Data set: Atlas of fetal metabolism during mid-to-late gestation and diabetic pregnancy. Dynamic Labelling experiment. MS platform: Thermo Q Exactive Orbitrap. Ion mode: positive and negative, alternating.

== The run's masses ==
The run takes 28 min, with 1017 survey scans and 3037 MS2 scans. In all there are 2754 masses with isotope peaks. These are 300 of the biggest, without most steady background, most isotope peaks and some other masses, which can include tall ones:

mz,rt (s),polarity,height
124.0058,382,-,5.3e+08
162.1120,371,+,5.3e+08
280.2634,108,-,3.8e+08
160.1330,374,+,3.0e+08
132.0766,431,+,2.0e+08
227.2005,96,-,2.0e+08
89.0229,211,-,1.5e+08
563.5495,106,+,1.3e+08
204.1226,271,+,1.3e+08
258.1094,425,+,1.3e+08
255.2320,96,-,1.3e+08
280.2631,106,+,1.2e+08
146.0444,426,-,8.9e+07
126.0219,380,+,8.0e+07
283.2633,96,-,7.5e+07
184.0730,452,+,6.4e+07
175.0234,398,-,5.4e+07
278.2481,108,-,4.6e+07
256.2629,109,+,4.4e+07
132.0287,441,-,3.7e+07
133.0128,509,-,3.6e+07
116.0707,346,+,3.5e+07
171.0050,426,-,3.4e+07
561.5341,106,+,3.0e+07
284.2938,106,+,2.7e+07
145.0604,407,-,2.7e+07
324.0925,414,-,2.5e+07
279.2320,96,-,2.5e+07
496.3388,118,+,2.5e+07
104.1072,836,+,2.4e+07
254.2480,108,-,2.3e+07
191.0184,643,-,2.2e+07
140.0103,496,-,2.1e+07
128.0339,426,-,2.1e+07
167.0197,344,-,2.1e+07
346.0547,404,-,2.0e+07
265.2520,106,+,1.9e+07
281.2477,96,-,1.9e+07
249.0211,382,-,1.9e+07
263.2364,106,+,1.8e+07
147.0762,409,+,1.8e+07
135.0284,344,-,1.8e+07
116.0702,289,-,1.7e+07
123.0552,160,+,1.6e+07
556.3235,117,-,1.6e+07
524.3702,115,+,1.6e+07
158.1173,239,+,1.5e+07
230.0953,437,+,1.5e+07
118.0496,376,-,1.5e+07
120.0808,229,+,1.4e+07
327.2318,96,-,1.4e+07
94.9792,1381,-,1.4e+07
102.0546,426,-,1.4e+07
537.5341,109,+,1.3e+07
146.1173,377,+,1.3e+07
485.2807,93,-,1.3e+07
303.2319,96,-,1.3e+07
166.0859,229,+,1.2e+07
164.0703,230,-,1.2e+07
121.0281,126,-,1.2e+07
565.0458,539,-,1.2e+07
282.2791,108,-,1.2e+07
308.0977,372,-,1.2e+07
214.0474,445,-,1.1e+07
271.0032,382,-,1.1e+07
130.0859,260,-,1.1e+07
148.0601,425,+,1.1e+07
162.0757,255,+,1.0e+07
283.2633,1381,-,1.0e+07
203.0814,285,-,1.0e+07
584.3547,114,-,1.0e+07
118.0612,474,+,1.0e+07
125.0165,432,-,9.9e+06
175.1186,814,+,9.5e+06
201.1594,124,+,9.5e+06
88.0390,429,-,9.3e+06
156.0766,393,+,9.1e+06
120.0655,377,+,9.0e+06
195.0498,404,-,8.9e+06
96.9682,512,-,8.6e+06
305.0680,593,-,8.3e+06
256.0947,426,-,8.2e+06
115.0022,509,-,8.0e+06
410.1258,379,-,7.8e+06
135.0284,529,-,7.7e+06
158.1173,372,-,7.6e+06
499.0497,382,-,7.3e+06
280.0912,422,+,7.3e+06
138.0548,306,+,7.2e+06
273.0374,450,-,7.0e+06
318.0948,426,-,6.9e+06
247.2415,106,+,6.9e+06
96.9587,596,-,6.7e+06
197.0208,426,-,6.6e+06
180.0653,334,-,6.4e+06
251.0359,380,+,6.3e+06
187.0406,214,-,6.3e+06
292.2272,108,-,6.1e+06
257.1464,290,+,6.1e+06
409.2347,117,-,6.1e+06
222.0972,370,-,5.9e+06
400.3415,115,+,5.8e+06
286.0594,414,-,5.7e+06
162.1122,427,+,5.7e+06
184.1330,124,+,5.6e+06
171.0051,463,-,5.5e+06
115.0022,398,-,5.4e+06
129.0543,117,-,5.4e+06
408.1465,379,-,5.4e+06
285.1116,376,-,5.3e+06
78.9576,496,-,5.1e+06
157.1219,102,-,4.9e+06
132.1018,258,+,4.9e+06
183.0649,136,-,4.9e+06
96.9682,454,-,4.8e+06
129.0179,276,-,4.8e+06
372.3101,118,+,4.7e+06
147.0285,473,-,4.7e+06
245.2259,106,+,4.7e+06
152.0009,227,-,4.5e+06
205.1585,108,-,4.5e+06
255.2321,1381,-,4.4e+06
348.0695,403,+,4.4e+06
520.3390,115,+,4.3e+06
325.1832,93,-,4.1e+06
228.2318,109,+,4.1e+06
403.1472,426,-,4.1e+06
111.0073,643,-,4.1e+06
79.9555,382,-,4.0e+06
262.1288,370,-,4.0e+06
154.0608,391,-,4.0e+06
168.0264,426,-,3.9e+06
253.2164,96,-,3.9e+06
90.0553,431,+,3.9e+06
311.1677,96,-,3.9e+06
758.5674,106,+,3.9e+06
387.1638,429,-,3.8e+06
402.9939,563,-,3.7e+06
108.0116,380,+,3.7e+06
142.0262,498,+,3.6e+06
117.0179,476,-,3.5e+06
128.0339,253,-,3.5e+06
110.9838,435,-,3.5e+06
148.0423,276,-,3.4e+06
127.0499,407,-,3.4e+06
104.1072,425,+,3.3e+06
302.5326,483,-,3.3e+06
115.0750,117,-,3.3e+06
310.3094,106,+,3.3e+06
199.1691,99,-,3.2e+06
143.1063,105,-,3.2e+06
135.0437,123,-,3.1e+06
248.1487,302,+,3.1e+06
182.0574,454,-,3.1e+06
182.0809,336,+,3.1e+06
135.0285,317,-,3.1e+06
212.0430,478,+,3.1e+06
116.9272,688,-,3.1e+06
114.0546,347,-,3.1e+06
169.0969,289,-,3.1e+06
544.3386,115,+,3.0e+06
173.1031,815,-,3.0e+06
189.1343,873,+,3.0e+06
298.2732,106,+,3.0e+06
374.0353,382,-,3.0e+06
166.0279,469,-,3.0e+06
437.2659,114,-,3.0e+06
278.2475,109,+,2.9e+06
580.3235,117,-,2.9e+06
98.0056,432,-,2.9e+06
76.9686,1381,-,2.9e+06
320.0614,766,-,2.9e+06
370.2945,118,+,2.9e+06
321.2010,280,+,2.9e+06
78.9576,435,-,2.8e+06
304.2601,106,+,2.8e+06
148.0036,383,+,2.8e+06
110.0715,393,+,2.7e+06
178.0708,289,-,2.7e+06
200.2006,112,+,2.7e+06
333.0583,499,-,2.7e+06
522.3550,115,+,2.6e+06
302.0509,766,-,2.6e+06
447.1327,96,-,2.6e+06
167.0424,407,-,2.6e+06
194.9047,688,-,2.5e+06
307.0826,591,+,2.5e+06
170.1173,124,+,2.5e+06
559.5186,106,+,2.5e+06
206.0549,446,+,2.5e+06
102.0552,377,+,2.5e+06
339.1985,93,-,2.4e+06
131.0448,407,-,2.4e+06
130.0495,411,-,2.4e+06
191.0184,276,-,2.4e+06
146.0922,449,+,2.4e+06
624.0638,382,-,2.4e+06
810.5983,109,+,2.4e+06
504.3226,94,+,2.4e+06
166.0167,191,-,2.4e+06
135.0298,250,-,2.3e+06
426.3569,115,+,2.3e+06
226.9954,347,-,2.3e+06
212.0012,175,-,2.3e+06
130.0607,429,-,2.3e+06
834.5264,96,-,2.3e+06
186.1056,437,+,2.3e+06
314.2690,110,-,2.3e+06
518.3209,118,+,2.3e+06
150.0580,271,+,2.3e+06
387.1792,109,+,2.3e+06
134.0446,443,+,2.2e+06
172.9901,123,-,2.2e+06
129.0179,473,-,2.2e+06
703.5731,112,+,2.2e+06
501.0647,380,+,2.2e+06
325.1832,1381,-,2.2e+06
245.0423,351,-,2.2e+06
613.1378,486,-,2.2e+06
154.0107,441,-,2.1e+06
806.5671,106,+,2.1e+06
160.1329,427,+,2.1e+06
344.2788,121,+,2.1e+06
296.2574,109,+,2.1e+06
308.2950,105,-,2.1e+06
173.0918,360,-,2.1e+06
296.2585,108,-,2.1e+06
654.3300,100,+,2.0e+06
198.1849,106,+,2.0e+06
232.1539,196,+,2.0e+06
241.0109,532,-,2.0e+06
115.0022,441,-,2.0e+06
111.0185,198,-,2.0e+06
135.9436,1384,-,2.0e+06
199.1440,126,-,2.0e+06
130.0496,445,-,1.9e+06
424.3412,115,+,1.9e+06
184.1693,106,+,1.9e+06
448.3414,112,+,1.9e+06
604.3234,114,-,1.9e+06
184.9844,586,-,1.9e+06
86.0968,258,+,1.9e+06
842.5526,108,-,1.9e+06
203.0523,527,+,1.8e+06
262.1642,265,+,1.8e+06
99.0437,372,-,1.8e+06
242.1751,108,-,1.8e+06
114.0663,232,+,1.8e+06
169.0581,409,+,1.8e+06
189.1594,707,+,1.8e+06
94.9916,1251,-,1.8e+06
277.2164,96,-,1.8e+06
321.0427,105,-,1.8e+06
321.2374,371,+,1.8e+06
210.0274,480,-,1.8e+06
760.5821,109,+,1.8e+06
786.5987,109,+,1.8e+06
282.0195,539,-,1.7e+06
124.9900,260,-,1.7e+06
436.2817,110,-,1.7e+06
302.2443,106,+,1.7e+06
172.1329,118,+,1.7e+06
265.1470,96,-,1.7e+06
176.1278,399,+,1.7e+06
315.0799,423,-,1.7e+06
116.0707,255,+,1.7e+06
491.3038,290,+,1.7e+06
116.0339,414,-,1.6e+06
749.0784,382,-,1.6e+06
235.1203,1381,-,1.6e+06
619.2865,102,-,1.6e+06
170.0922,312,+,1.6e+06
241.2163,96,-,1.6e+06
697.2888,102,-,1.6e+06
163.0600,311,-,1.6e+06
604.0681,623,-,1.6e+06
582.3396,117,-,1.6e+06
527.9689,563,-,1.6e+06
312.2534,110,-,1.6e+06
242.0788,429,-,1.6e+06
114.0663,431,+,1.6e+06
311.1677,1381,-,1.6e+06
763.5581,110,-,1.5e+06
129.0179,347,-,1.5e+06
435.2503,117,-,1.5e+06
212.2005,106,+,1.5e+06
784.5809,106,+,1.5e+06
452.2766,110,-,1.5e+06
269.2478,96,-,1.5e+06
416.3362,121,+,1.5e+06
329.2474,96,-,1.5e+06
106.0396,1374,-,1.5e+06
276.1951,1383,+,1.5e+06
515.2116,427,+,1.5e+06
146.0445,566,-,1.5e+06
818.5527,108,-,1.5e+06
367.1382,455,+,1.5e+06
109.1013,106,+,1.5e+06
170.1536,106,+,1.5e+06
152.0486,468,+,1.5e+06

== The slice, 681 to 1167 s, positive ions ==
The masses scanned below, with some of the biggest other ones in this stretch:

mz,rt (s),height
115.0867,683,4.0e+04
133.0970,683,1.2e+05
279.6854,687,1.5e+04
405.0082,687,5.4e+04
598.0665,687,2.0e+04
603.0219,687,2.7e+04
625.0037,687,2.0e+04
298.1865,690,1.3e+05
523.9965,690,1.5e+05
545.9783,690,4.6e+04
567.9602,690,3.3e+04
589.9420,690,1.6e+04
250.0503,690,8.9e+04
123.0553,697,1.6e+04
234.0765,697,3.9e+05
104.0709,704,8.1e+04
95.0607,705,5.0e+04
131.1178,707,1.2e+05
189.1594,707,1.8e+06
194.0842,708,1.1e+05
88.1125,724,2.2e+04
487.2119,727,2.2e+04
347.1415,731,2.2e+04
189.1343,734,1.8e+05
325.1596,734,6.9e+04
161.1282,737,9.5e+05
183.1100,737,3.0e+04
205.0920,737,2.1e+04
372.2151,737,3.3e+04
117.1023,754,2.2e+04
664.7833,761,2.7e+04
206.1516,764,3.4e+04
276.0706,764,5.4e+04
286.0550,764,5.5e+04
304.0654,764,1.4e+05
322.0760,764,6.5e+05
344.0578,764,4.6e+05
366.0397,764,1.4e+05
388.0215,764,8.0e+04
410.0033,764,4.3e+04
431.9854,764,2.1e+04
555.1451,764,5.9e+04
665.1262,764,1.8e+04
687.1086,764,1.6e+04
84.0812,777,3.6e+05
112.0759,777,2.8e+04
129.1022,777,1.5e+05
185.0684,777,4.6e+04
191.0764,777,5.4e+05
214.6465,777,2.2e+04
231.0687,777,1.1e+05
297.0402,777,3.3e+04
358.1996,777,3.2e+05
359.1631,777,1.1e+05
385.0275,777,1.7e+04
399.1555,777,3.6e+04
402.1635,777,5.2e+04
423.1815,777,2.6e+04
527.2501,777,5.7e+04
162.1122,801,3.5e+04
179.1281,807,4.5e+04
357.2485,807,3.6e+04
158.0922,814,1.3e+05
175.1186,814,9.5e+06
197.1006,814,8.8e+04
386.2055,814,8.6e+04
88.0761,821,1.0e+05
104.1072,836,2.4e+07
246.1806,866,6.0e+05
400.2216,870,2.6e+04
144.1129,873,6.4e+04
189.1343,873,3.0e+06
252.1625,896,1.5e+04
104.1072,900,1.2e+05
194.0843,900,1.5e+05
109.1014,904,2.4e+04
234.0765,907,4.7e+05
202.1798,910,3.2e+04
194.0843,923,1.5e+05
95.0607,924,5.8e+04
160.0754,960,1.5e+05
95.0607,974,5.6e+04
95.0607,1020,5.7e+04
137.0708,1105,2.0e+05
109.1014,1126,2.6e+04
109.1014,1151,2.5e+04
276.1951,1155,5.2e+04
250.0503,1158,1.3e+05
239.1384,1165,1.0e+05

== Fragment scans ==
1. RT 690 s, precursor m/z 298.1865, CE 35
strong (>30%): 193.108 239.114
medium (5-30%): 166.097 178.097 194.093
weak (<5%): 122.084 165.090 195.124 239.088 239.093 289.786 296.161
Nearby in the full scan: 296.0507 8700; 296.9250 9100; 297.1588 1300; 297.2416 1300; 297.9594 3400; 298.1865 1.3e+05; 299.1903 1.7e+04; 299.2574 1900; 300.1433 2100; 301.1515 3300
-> Tentative composition C13H24N5O3+. Confidence 0.76.
Annotated peaks: 166.097 C8H12N3O+ (C5H12N2O2 lost); 178.097 C9H12N3O+ (C4H12N2O2 lost); 193.108 C9H13N4O+ (C4H11NO2 lost); 194.093 C9H12N3O2+ (C4H12N2O lost); 239.114 C10H15N4O3+ (C3H9N lost)
Possible structures for C13H24N5O3 [M]+ (probability): Diphthamide, C[N+](C)(C)C(CCc1nc(CC(N)C(=O)O)c[nH]1)C(N)=O: 0.26; not listed: 0.74

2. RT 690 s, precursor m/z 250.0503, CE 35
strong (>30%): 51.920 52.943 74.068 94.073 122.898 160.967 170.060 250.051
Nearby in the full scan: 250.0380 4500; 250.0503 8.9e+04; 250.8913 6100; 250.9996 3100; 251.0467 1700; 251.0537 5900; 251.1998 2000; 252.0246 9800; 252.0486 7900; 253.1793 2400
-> Composition C7H17KNO4S+; not identified further. Another ion of the same compound would help confirm this. Some main peaks are unassigned, so the spectrum may be mixed.

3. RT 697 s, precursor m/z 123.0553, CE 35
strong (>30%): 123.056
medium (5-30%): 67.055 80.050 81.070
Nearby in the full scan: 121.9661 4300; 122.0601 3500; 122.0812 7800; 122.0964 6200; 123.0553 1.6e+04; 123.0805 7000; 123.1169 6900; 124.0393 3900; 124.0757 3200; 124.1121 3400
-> Composition C6H7N2O+; not identified further. This scan alone may not settle the call. Confidence 0.98.
Annotated peaks: 67.055 C5H7+ (CN2O lost); 80.050 C5H6N+ (HNCO lost); 123.056 precursor

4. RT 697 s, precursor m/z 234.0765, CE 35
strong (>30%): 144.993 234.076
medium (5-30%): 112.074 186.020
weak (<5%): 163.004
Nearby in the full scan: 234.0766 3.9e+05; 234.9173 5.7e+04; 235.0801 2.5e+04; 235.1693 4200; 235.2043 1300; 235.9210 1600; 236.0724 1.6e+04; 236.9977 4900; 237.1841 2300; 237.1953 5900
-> Tentatively C[N+](C)(CCO)CCCS(=O)(=O)[O-] (C7H17NO4S, [M+Na]+). Confidence 0.53.
Annotated peaks: 112.074 C4H11NNaO+ (C3H6O3S lost); 144.993 C3H6NaO3S+ (C4H11NO lost); 234.076 precursor
Possible structures for C7H17NO4S [M+Na]+ (probability): C[N+](C)(CCO)CCCS(=O)(=O)[O-]: 0.53; not listed: 0.47

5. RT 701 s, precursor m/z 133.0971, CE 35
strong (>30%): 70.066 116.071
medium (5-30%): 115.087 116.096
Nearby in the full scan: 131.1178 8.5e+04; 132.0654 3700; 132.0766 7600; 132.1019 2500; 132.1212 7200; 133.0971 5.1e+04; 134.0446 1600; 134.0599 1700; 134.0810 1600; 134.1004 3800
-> [M+H]+ of C5H12N2O2, probably Ornithine, NCCCC(N)C(=O)O. Confidence 0.83.
Annotated peaks: 70.066 C4H8N+ (CH5NO2 lost); 115.087 C5H11N2O+ (H2O lost); 116.071 C5H10NO2+ (NH3 lost)
Possible structures for C5H12N2O2 [M+H]+ (probability): Ornithine, NCCCC(N)C(=O)O: 0.83; not listed: 0.17

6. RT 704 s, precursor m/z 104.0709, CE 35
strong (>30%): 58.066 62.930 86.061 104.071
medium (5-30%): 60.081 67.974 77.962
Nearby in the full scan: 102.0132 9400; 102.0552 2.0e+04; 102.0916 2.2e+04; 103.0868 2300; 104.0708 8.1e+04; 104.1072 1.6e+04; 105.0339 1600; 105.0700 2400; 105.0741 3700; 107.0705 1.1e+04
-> C4H10NO2+; most likely C4H9NO2 as [M+H]+. No structure assigned. Confidence 0.82.
Annotated peaks: 58.066 C3H8N+ (CH2O2 lost); 60.081 C3H10N+ (CO2 lost); 86.061 C4H8NO+ (H2O lost); 104.071 precursor

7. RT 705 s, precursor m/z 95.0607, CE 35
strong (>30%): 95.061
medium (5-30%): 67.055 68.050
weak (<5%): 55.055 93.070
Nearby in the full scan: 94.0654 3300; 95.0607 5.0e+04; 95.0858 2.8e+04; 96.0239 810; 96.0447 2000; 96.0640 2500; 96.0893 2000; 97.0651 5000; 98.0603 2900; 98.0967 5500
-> C5H7N2+; most likely C5H6N2 as [M+H]+. No structure assigned.

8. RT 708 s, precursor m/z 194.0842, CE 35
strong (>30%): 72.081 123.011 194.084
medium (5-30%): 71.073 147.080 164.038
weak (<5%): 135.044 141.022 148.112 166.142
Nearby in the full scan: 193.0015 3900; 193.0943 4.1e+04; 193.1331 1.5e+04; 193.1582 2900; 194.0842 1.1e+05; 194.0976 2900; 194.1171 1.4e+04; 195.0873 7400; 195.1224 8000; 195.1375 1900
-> Tentative composition C7H16NO3S+. Confidence 0.77.
Annotated peaks: 72.081 C4H10N+ (C3H6O3S lost); 123.011 C3H7O3S+ (C4H9N lost); 164.038 C5H10NO3S+ (C2H6 lost); 194.084 precursor

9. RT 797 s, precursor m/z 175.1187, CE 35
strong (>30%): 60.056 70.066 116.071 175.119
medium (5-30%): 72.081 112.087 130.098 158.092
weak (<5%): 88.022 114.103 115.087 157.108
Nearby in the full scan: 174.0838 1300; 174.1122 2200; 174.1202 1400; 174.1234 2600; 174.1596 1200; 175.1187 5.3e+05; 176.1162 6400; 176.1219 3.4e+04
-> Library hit: Arginine; C6H14N4O2; [M+H]+; N=C(N)NCCCC(N)C(=O)O.
Annotated peaks: 70.066 C4H8N+ (C2H7N3O2 lost); 72.081 C4H10N+ (C2H5N3O2 lost); 112.087 C5H10N3+ (CH5NO2 lost); 114.103 C5H12N3+ (CH3NO2 lost); 115.087 C5H11N2O+ (CH4N2O lost); 116.071 C5H10NO2+ (*CCCC(N)C(=O)O); 130.098 C5H12N3O+ (CH3NO lost); 157.108 C6H13N4O+ (H2O lost); 158.092 C6H12N3O2+ (NH3 lost); 175.119 precursor

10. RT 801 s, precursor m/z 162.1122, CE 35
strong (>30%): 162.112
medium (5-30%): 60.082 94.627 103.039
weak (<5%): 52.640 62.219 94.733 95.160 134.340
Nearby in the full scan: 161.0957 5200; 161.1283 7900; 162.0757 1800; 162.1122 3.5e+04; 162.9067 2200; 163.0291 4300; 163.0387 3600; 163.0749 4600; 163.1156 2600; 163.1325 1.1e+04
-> Composition C7H16NO3+; not identified further. This scan alone may not settle the call. Confidence 0.98.
Annotated peaks: 60.082 C3H10N+ (C4H6O3 lost); 103.039 C4H7O3+ (C3H9N lost); 162.112 precursor

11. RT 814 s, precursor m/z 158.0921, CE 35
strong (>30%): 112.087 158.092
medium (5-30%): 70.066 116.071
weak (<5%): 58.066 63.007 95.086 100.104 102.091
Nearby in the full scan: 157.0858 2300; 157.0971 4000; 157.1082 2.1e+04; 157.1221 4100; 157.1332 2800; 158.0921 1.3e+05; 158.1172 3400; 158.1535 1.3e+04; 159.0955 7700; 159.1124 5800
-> This mass peaks at the same time as that of scan 9, and the two masses fit one molecule, C6H14N4O2, as [M+H]+ there and [M+H-NH3]+ here. So this ion is probably C6H12N3O2+.
Annotated peaks: 58.066 C3H8N+ (C3H4N2O2 lost); 70.066 C4H8N+ (C2H4N2O2 lost); 102.091 C5H12NO+ (CN2O lost); 112.087 C5H10N3+ (CH2O2 lost); 116.071 C5H10NO2+ (CH2N2 lost); 158.092 precursor
Possible structures for C6H11N3O2 [M+H]+ (probability): NC1=NCCCC(C(=O)O)N1: 0.16; not listed: 0.84

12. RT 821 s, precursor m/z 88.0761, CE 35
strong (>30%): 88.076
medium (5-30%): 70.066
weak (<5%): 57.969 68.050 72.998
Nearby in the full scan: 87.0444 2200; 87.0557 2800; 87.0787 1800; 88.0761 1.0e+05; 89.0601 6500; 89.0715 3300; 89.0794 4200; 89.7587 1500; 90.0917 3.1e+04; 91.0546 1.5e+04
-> C4H10NO+; most likely C4H9NO as [M+H]+. No structure assigned. Confidence 0.95.
Annotated peaks: 70.066 C4H8N+ (H2O lost); 88.076 precursor

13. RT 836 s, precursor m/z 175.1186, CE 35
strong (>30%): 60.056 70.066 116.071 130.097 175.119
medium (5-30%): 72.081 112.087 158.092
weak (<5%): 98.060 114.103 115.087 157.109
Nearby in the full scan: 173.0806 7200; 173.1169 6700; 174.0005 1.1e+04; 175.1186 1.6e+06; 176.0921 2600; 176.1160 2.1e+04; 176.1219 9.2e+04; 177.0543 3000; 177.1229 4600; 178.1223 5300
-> Neutral formula C6H14N4O2 ([M+H]+); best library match Arginine, SMILES N=C(N)NCCCC(N)C(=O)O.
Annotated peaks: 70.066 C4H8N+ (C2H7N3O2 lost); 72.081 C4H10N+ (C2H5N3O2 lost); 98.060 C5H8NO+ (CH7N3O lost); 112.087 C5H10N3+ (CH5NO2 lost); 114.103 C5H12N3+ (CH3NO2 lost); 115.087 C5H11N2O+ (CH4N2O lost); 116.071 C5H10NO2+ (*CCCC(N)C(=O)O); 130.097 C5H12N3O+ (CH3NO lost); 157.109 C6H13N4O+ (H2O lost); 158.092 C6H12N3O2+ (NH3 lost); 175.119 precursor

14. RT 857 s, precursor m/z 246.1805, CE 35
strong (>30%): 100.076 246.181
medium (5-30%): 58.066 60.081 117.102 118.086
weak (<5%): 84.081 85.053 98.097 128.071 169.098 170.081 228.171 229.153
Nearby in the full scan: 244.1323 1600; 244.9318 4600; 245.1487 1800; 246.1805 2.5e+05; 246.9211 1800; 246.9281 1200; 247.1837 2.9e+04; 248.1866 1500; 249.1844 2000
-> C11H24N3O3+; most likely C11H24N3O3 as [M]+. No structure assigned. Confidence 0.71.
Annotated peaks: 58.066 C3H8N+ (C8H16N2O3 lost); 60.081 C3H10N+ (C8H14N2O3 lost); 100.076 C5H10NO+ (C6H14N2O2 lost); 117.102 C5H13N2O+ (C6H11NO2 lost); 118.086 C5H12NO2+ (C6H12N2O lost); 169.098 C8H13N2O2+; 246.181 precursor
Possible structures for C11H24N3O3 [M]+ (probability): C[N+](C)(C)CC(=O)NCCCCC(N)C(=O)O: 0.22; C[N+](C)(C)CC(=O)NC(CCCCN)C(=O)O (in silico): 0.12; not listed: 0.66

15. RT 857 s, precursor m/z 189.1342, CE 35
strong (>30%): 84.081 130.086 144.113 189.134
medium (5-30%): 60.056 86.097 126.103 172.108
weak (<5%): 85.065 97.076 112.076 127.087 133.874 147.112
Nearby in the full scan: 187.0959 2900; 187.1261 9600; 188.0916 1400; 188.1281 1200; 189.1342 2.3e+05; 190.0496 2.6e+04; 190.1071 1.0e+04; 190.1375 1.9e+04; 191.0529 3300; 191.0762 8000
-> Putatively Homoarginine (C7H16N4O2, [M+H]+): N=C(N)NCCCCC(N)C(=O)O.
Annotated peaks: 84.081 C5H10N+ (C2H7N3O2 lost); 85.065 C5H9O+ (C2H8N4O lost); 86.097 C5H12N+ (C2H5N3O2 lost); 112.076 C6H10NO+ (CH7N3O lost); 126.103 C6H12N3+ (CH5NO2 lost); 127.087 C6H11N2O+ (CH6N2O lost); 130.086 C6H12NO2+ (*CCCCC(N)C(=O)O); 144.113 C6H14N3O+ (CH3NO lost); 147.112 C6H15N2O2+ (CH2N2 lost); 172.108 C7H14N3O2+ (NH3 lost); 189.134 precursor

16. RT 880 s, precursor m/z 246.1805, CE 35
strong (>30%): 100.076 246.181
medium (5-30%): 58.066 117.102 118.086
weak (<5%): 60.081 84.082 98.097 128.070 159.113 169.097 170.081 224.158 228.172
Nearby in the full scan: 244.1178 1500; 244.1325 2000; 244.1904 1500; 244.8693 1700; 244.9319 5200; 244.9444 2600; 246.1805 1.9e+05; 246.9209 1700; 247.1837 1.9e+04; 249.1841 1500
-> C11H24N3O3+; most likely C11H24N3O3 as [M]+. No structure assigned. Confidence 0.71.
Annotated peaks: 58.066 C3H8N+ (C8H16N2O3 lost); 60.081 C3H10N+ (C8H14N2O3 lost); 100.076 C5H10NO+ (C6H14N2O2 lost); 117.102 C5H13N2O+ (C6H11NO2 lost); 118.086 C5H12NO2+ (C6H12N2O lost); 246.181 precursor
Possible structures for C11H24N3O3 [M]+ (probability): C[N+](C)(C)CC(=O)NCCCCC(N)C(=O)O: 0.22; C[N+](C)(C)CC(=O)NC(CCCCN)C(=O)O (in silico): 0.12; not listed: 0.66

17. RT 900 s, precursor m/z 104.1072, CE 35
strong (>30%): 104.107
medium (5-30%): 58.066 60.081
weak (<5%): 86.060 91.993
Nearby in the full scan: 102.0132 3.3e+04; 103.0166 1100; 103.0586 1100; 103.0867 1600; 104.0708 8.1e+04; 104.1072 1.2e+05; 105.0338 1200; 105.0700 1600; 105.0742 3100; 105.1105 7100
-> Tentatively Choline, C[N+](C)(C)CCO (C5H14NO, [M]+). Confidence 0.50.
Annotated peaks: 58.066 C3H8N+ (C2H6O lost); 60.081 C3H10N+ (C2H4O lost); 104.107 precursor
Possible structures for C5H14NO [M]+ (probability): Choline, C[N+](C)(C)CCO: 0.50; not listed: 0.50

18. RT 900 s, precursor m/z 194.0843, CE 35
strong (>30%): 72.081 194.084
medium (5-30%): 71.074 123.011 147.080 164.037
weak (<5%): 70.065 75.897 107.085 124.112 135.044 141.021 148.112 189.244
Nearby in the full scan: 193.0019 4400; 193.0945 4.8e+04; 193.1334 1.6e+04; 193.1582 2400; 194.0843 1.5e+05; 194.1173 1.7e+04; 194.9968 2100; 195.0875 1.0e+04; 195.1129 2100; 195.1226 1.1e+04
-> Tentative composition C7H16NO3S+. Confidence 0.77.
Annotated peaks: 72.081 C4H10N+ (C3H6O3S lost); 123.011 C3H7O3S+ (C4H9N lost); 164.037 C5H10NO3S+ (C2H6 lost); 194.084 precursor

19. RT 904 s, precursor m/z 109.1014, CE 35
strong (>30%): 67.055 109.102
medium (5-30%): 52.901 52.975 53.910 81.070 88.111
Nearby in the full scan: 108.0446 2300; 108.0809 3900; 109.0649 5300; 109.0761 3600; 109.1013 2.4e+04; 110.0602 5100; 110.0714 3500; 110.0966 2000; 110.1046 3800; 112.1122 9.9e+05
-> Composition C8H13+; not identified further. This scan alone may not settle the call. Confidence 0.94.
Annotated peaks: 67.055 C5H7+ (C3H6 lost); 81.070 C6H9+ (C2H4 lost); 109.102 precursor

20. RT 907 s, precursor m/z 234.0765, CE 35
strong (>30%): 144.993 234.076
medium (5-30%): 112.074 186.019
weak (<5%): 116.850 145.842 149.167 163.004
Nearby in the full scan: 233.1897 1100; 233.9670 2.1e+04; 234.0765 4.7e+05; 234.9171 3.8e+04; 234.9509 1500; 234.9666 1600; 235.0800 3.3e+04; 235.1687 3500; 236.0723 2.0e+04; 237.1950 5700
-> Tentatively C[N+](C)(CCO)CCCS(=O)(=O)[O-] (C7H17NO4S, [M+Na]+). Confidence 0.53.
Annotated peaks: 112.074 C4H11NNaO+ (C3H6O3S lost); 144.993 C3H6NaO3S+ (C4H11NO lost); 234.076 precursor
Possible structures for C7H17NO4S [M+Na]+ (probability): C[N+](C)(CCO)CCCS(=O)(=O)[O-]: 0.53; not listed: 0.47

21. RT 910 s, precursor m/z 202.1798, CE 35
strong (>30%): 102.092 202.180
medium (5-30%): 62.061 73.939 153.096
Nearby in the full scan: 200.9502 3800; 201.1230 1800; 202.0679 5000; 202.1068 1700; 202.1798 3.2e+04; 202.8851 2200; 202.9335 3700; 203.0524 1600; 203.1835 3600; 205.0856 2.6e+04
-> [M+H]+ of C11H23NO2, probably 4-Hydroxy-1-(2-hydroxyethyl)-2,2,6,6-tetramethylpiperidine, CC1(C)CC(O)CC(C)(C)N1CCO. Confidence 0.77.
Annotated peaks: 62.061 C2H8NO+ (C9H16O lost); 102.092 C5H12NO+ (C6H12O lost); 202.180 precursor
Possible structures for C11H23NO2 [M+H]+ (probability): 4-Hydroxy-1-(2-hydroxyethyl)-2,2,6,6-tetramethylpiperidine, CC1(C)CC(O)CC(C)(C)N1CCO: 0.77; 1-(methoxymethyl)-2,2,6,6-tetramethylpiperidin-4-ol, COCN1C(C)(C)CC(O)CC1(C)C: 0.03; not listed: 0.20

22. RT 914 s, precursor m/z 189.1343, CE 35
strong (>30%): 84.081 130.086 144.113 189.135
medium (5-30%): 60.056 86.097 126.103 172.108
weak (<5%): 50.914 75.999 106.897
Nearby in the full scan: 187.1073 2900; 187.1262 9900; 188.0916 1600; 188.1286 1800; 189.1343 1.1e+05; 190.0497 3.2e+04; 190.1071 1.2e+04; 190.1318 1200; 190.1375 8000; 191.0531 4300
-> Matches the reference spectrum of Homoarginine. Formula C7H16N4O2, ion [M+H]+, structure N=C(N)NCCCCC(N)C(=O)O.
Annotated peaks: 84.081 C5H10N+ (C2H7N3O2 lost); 86.097 C5H12N+ (C2H5N3O2 lost); 126.103 C6H12N3+ (CH5NO2 lost); 130.086 C6H12NO2+ (*CCCCC(N)C(=O)O); 144.113 C6H14N3O+ (CH3NO lost); 172.108 C7H14N3O2+ (NH3 lost); 189.135 precursor

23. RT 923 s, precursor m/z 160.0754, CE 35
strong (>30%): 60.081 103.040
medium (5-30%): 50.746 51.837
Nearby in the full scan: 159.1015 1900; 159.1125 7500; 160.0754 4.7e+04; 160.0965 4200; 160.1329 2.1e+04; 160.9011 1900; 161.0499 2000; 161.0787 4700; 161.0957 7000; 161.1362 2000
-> Composition C10H10NO+; not identified further. This scan alone may not settle the call. Some main peaks are unassigned, so the spectrum may be mixed.

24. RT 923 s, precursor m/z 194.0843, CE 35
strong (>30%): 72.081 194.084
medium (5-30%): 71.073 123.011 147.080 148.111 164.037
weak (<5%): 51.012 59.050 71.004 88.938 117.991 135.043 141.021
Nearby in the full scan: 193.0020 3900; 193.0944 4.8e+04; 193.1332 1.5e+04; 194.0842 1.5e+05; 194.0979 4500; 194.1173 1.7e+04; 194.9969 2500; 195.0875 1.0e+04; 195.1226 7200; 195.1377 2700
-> Tentative composition C7H16NO3S+. Confidence 0.77.
Annotated peaks: 72.081 C4H10N+ (C3H6O3S lost); 123.011 C3H7O3S+ (C4H9N lost); 164.037 C5H10NO3S+ (C2H6 lost); 194.084 precursor

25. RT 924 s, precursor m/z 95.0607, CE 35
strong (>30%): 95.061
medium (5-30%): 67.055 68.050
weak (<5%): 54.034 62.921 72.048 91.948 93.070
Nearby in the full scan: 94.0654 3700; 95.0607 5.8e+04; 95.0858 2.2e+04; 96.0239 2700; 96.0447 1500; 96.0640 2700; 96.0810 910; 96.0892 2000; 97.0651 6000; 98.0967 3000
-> C5H7N2+; most likely C5H6N2 as [M+H]+. No structure assigned.

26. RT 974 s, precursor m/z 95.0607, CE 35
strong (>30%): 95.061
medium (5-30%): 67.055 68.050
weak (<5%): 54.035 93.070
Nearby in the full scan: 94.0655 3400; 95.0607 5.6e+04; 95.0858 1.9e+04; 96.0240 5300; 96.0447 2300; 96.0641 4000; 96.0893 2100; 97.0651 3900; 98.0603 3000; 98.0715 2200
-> C5H7N2+; most likely C5H6N2 as [M+H]+. No structure assigned. Confidence 0.93.
Annotated peaks: 54.035 C3H4N+ (C2H3N lost); 68.050 C4H6N+ (HCN lost); 95.061 precursor
Possible structures for C5H6N2 [M+H]+ (probability): 2-methylpyrazine, Cc1cnccn1: 0.37; not listed: 0.63

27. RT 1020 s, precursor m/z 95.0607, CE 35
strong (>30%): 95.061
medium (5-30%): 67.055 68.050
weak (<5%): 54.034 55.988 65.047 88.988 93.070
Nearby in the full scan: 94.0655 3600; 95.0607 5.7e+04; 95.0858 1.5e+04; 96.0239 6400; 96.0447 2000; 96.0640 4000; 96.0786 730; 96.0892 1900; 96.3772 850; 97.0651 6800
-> C5H7N2+; most likely C5H6N2 as [M+H]+. No structure assigned. Confidence 0.92.
Annotated peaks: 54.034 C3H4N+ (C2H3N lost); 68.050 C4H6N+ (HCN lost); 95.061 precursor
Possible structures for C5H6N2 [M+H]+ (probability): 2-methylpyrazine, Cc1cnccn1: 0.37; not listed: 0.63

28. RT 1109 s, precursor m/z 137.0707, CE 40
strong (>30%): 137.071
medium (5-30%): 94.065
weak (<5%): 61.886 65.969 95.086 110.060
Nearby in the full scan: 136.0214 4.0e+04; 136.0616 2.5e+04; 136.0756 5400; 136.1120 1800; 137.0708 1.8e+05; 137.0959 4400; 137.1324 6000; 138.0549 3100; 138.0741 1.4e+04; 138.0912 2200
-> Composition C7H9N2O+; not identified further. Confidence 1.00.
Annotated peaks: 94.065 C6H8N+ (HNCO lost); 110.060 C6H8NO+ (HCN lost); 137.071 precursor

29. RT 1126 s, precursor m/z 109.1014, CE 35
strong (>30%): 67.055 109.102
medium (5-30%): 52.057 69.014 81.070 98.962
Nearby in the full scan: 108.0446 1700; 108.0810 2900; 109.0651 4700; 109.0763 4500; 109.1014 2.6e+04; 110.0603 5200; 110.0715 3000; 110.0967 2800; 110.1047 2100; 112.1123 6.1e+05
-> Composition C8H13+; not identified further. Confidence 0.98.
Annotated peaks: 67.055 C5H7+ (C3H6 lost); 81.070 C6H9+ (C2H4 lost); 109.102 precursor

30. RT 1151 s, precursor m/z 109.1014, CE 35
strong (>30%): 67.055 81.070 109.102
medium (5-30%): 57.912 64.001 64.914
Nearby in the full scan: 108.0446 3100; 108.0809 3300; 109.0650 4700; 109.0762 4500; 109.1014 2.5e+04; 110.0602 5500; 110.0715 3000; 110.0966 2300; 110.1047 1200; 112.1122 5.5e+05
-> Composition C8H13+; not identified further. Confidence 1.00.
Annotated peaks: 67.055 C5H7+ (C3H6 lost); 81.070 C6H9+ (C2H4 lost); 109.102 precursor
Possible structures for C8H14O [M+H-H2O]+ (probability): Cyclooctanone, O=C1CCCCCCC1: 0.07; not listed: 0.93

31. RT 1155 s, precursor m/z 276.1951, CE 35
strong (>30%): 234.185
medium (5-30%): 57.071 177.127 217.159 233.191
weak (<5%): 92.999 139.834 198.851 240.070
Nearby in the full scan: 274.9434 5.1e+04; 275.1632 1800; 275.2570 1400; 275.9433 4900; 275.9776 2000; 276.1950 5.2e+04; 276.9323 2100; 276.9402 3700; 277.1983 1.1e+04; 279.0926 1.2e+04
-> Composition C17H26NO2+; not identified further. Confidence 0.99.
Annotated peaks: 57.071 C4H9+; 177.127 C12H17O+ (C5H9NO lost); 217.159 C15H21O+ (C2H5NO lost); 233.191 C16H25O+ (HNCO lost); 234.185 C15H24NO+ (C2H2O lost)

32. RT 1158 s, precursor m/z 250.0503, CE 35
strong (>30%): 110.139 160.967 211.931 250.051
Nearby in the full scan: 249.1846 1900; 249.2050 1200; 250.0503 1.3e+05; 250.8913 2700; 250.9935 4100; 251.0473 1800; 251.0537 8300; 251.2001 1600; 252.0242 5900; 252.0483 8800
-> Composition C7H17KNO4S+; not identified further. Another ion of the same compound would help confirm this. Confidence 0.98.
Annotated peaks: 160.967 C3H6KO3S+ (C4H11NO lost); 250.051 precursor

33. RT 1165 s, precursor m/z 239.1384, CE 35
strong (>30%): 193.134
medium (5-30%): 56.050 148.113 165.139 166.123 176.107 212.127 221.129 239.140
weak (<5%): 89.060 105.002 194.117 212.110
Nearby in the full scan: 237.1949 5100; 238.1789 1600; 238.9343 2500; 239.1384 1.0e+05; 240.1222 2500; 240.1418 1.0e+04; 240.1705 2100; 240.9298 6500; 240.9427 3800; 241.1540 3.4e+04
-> Composition C12H19N2O3+; not identified further. Confidence 0.98. Class: Carboxylic acids and derivatives.
Annotated peaks: 56.050 C3H6N+ (C9H13NO3 lost); 148.113 C10H14N+ (C2H5NO3 lost); 165.139 C10H17N2+ (C2H2O3 lost); 166.123 C10H16NO+ (C2H3NO2 lost); 176.107 C11H14NO+ (CH5NO2 lost); 193.134 C11H17N2O+ (CH2O2 lost); 212.127 C11H18NO3+ (HCN lost); 221.129 C12H17N2O2+ (H2O lost); 239.140 precursor
Possible structures for C12H18N2O3 [M+H]+ (probability): O=C(O)C1C2CNCC(C2)C2CCCC(=O)N21: 0.04; 2-amino-6-(2-formyl-5-methylpyrrol-1-yl)hexanoic acid, Cc1ccc(C=O)n1CCCCC(N)C(=O)O (in silico): 0.04; O=C(O)C1CC2(CN1)CC1(CCCC1)NC2=O: 0.03; not listed: 0.89

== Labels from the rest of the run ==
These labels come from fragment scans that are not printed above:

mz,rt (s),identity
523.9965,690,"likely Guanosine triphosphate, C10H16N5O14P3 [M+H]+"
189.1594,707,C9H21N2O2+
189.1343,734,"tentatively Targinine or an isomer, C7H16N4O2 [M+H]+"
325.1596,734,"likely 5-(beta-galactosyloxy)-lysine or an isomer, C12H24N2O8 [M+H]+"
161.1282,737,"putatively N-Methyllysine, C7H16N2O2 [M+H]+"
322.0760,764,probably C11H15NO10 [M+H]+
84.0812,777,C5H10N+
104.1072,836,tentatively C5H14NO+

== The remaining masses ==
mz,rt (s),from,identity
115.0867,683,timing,probably [M+H-H2O]+ of the molecule that gives 133.0970 (likely Ornithine)
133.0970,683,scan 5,"likely Ornithine, C5H12N2O2 [M+H]+"
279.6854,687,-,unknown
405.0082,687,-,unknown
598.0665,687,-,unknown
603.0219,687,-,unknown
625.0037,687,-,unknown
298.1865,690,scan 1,tentatively C13H24N5O3+
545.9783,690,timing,probably [M+Na]+ of the molecule that gives 523.9965 (likely Guanosine triphosphate)
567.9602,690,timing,probably [M+2Na-H]+ of the molecule that gives 523.9965 (likely Guanosine triphosphate)
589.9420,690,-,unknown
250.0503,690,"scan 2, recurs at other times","probably C7H17KNO4S+ (the spectrum may be mixed) (perhaps background, or a peak's tail)"
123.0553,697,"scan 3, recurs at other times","probably C6H7N2O+ (perhaps background, or a peak's tail)"
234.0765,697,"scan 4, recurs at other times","tentatively C[N+](C)(CCO)CCCS(=O)(=O)[O-], C7H17NO4S [M+Na]+, usually a lab contaminant (perhaps background, or a peak's tail)"
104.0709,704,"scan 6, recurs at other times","probably C4H9NO2 [M+H]+ (perhaps background, or a peak's tail)"
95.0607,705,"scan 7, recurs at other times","probably C5H6N2 [M+H]+ (perhaps background, or a peak's tail)"
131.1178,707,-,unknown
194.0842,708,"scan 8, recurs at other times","tentatively C7H16NO3S+ (perhaps background, or a peak's tail)"
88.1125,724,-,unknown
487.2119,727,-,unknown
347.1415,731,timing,probably [M+Na]+ of the molecule that gives 325.1596 (likely 5-(beta-galactosyloxy)-lysine or an isomer)
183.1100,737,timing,probably [M+Na]+ of the molecule that gives 161.1282 (putatively N-Methyllysine)
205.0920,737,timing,probably [M+2Na-H]+ of the molecule that gives 161.1282 (putatively N-Methyllysine)
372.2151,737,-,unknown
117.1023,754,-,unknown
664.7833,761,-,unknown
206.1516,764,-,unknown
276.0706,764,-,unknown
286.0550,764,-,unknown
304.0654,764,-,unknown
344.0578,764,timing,probably [M+Na]+ of the molecule that gives 322.0760 (C11H15NO10)
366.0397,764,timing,probably [M+2Na-H]+ of the molecule that gives 322.0760 (C11H15NO10)
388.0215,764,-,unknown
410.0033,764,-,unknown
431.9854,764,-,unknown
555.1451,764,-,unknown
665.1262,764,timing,probably [2M+Na]+ of the molecule that gives 322.0760 (C11H15NO10)
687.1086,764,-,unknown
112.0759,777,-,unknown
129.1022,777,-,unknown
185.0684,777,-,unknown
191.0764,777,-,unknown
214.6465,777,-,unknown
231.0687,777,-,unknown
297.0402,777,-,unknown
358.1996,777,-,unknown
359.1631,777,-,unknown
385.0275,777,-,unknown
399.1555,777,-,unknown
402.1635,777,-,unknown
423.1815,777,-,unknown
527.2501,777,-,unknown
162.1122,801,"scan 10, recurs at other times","probably C7H16NO3+ (perhaps background, or a peak's tail)"
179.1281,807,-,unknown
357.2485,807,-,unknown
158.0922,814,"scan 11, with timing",probably [M+H-NH3]+ of the molecule that gives 175.1186 (putatively Arginine)
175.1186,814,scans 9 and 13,"putatively Arginine, C6H14N4O2 [M+H]+"
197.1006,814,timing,probably [M+Na]+ of the molecule that gives 175.1186 (putatively Arginine)
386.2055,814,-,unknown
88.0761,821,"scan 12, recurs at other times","probably C4H9NO [M+H]+ (perhaps background, or a peak's tail)"
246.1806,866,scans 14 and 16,probably C11H24N3O3 [M]+
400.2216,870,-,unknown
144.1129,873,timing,probably an in-source fragment of the molecule that gives 189.1343 (putatively Homoarginine)
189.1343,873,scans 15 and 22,"putatively Homoarginine, C7H16N4O2 [M+H]+"
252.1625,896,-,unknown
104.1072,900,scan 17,"tentatively Choline, C5H14NO [M]+"
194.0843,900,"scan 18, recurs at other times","tentatively C7H16NO3S+ (perhaps background, or a peak's tail)"
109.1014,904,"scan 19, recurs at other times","probably C8H13+ (perhaps background, or a peak's tail)"
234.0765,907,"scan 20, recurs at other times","tentatively C[N+](C)(CCO)CCCS(=O)(=O)[O-], C7H17NO4S [M+Na]+, usually a lab contaminant (perhaps background, or a peak's tail)"
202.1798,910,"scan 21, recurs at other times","likely 4-Hydroxy-1-(2-hydroxyethyl)-2,2,6,6-tetramethylpiperidine, C11H23NO2 [M+H]+, usually a lab contaminant (perhaps background, or a peak's tail)"
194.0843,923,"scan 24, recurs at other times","tentatively C7H16NO3S+ (perhaps background, or a peak's tail)"
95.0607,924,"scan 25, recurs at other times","probably C5H6N2 [M+H]+ (perhaps background, or a peak's tail)"
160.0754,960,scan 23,probably C10H10NO+ (the spectrum may be mixed)
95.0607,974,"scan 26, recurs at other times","probably C5H6N2 [M+H]+ (perhaps background, or a peak's tail)"
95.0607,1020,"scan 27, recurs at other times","probably C5H6N2 [M+H]+ (perhaps background, or a peak's tail)"
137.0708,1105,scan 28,C7H9N2O+
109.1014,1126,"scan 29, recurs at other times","C8H13+ (perhaps background, or a peak's tail)"
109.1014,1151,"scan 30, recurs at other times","C8H13+ (perhaps background, or a peak's tail)"
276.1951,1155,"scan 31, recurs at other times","C17H26NO2+ (perhaps background, or a peak's tail)"
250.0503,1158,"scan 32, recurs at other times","probably C7H17KNO4S+ (perhaps background, or a peak's tail)"
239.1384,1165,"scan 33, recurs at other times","C12H19N2O3+ (perhaps background, or a peak's tail)"

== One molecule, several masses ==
- At 683 s, 2 masses probably come from one molecule, likely Ornithine (C5H12N2O2): 133.0970 [M+H]+ and 115.0867 [M+H-H2O]+.
- At 690 s, 3 masses probably come from one molecule, likely Guanosine triphosphate (C10H16N5O14P3): 523.9965 [M+H]+, 545.9783 [M+Na]+ and 567.9602 [M+2Na-H]+.
- At 734 s, 2 masses probably come from one molecule, likely 5-(beta-galactosyloxy)-lysine or an isomer (C12H24N2O8): 325.1596 [M+H]+ and 347.1415 [M+Na]+.
- At 737 s, 3 masses probably come from one molecule, putatively N-Methyllysine (C7H16N2O2): 161.1282 [M+H]+, 183.1100 [M+Na]+ and 205.0920 [M+2Na-H]+.
- At 764 s, 4 masses probably come from one molecule, C11H15NO10: 322.0760 [M+H]+, 344.0578 [M+Na]+, 366.0397 [M+2Na-H]+ and 665.1262 [2M+Na]+.
- At 814 s, 3 masses probably come from one molecule, putatively Arginine (C6H14N4O2): 175.1186 [M+H]+, 197.1006 [M+Na]+ and 158.0922 [M+H-NH3]+.
- At 873 s, 2 masses probably come from one molecule, putatively Homoarginine (C7H16N4O2): 189.1343 [M+H]+ and 144.1129 fragment.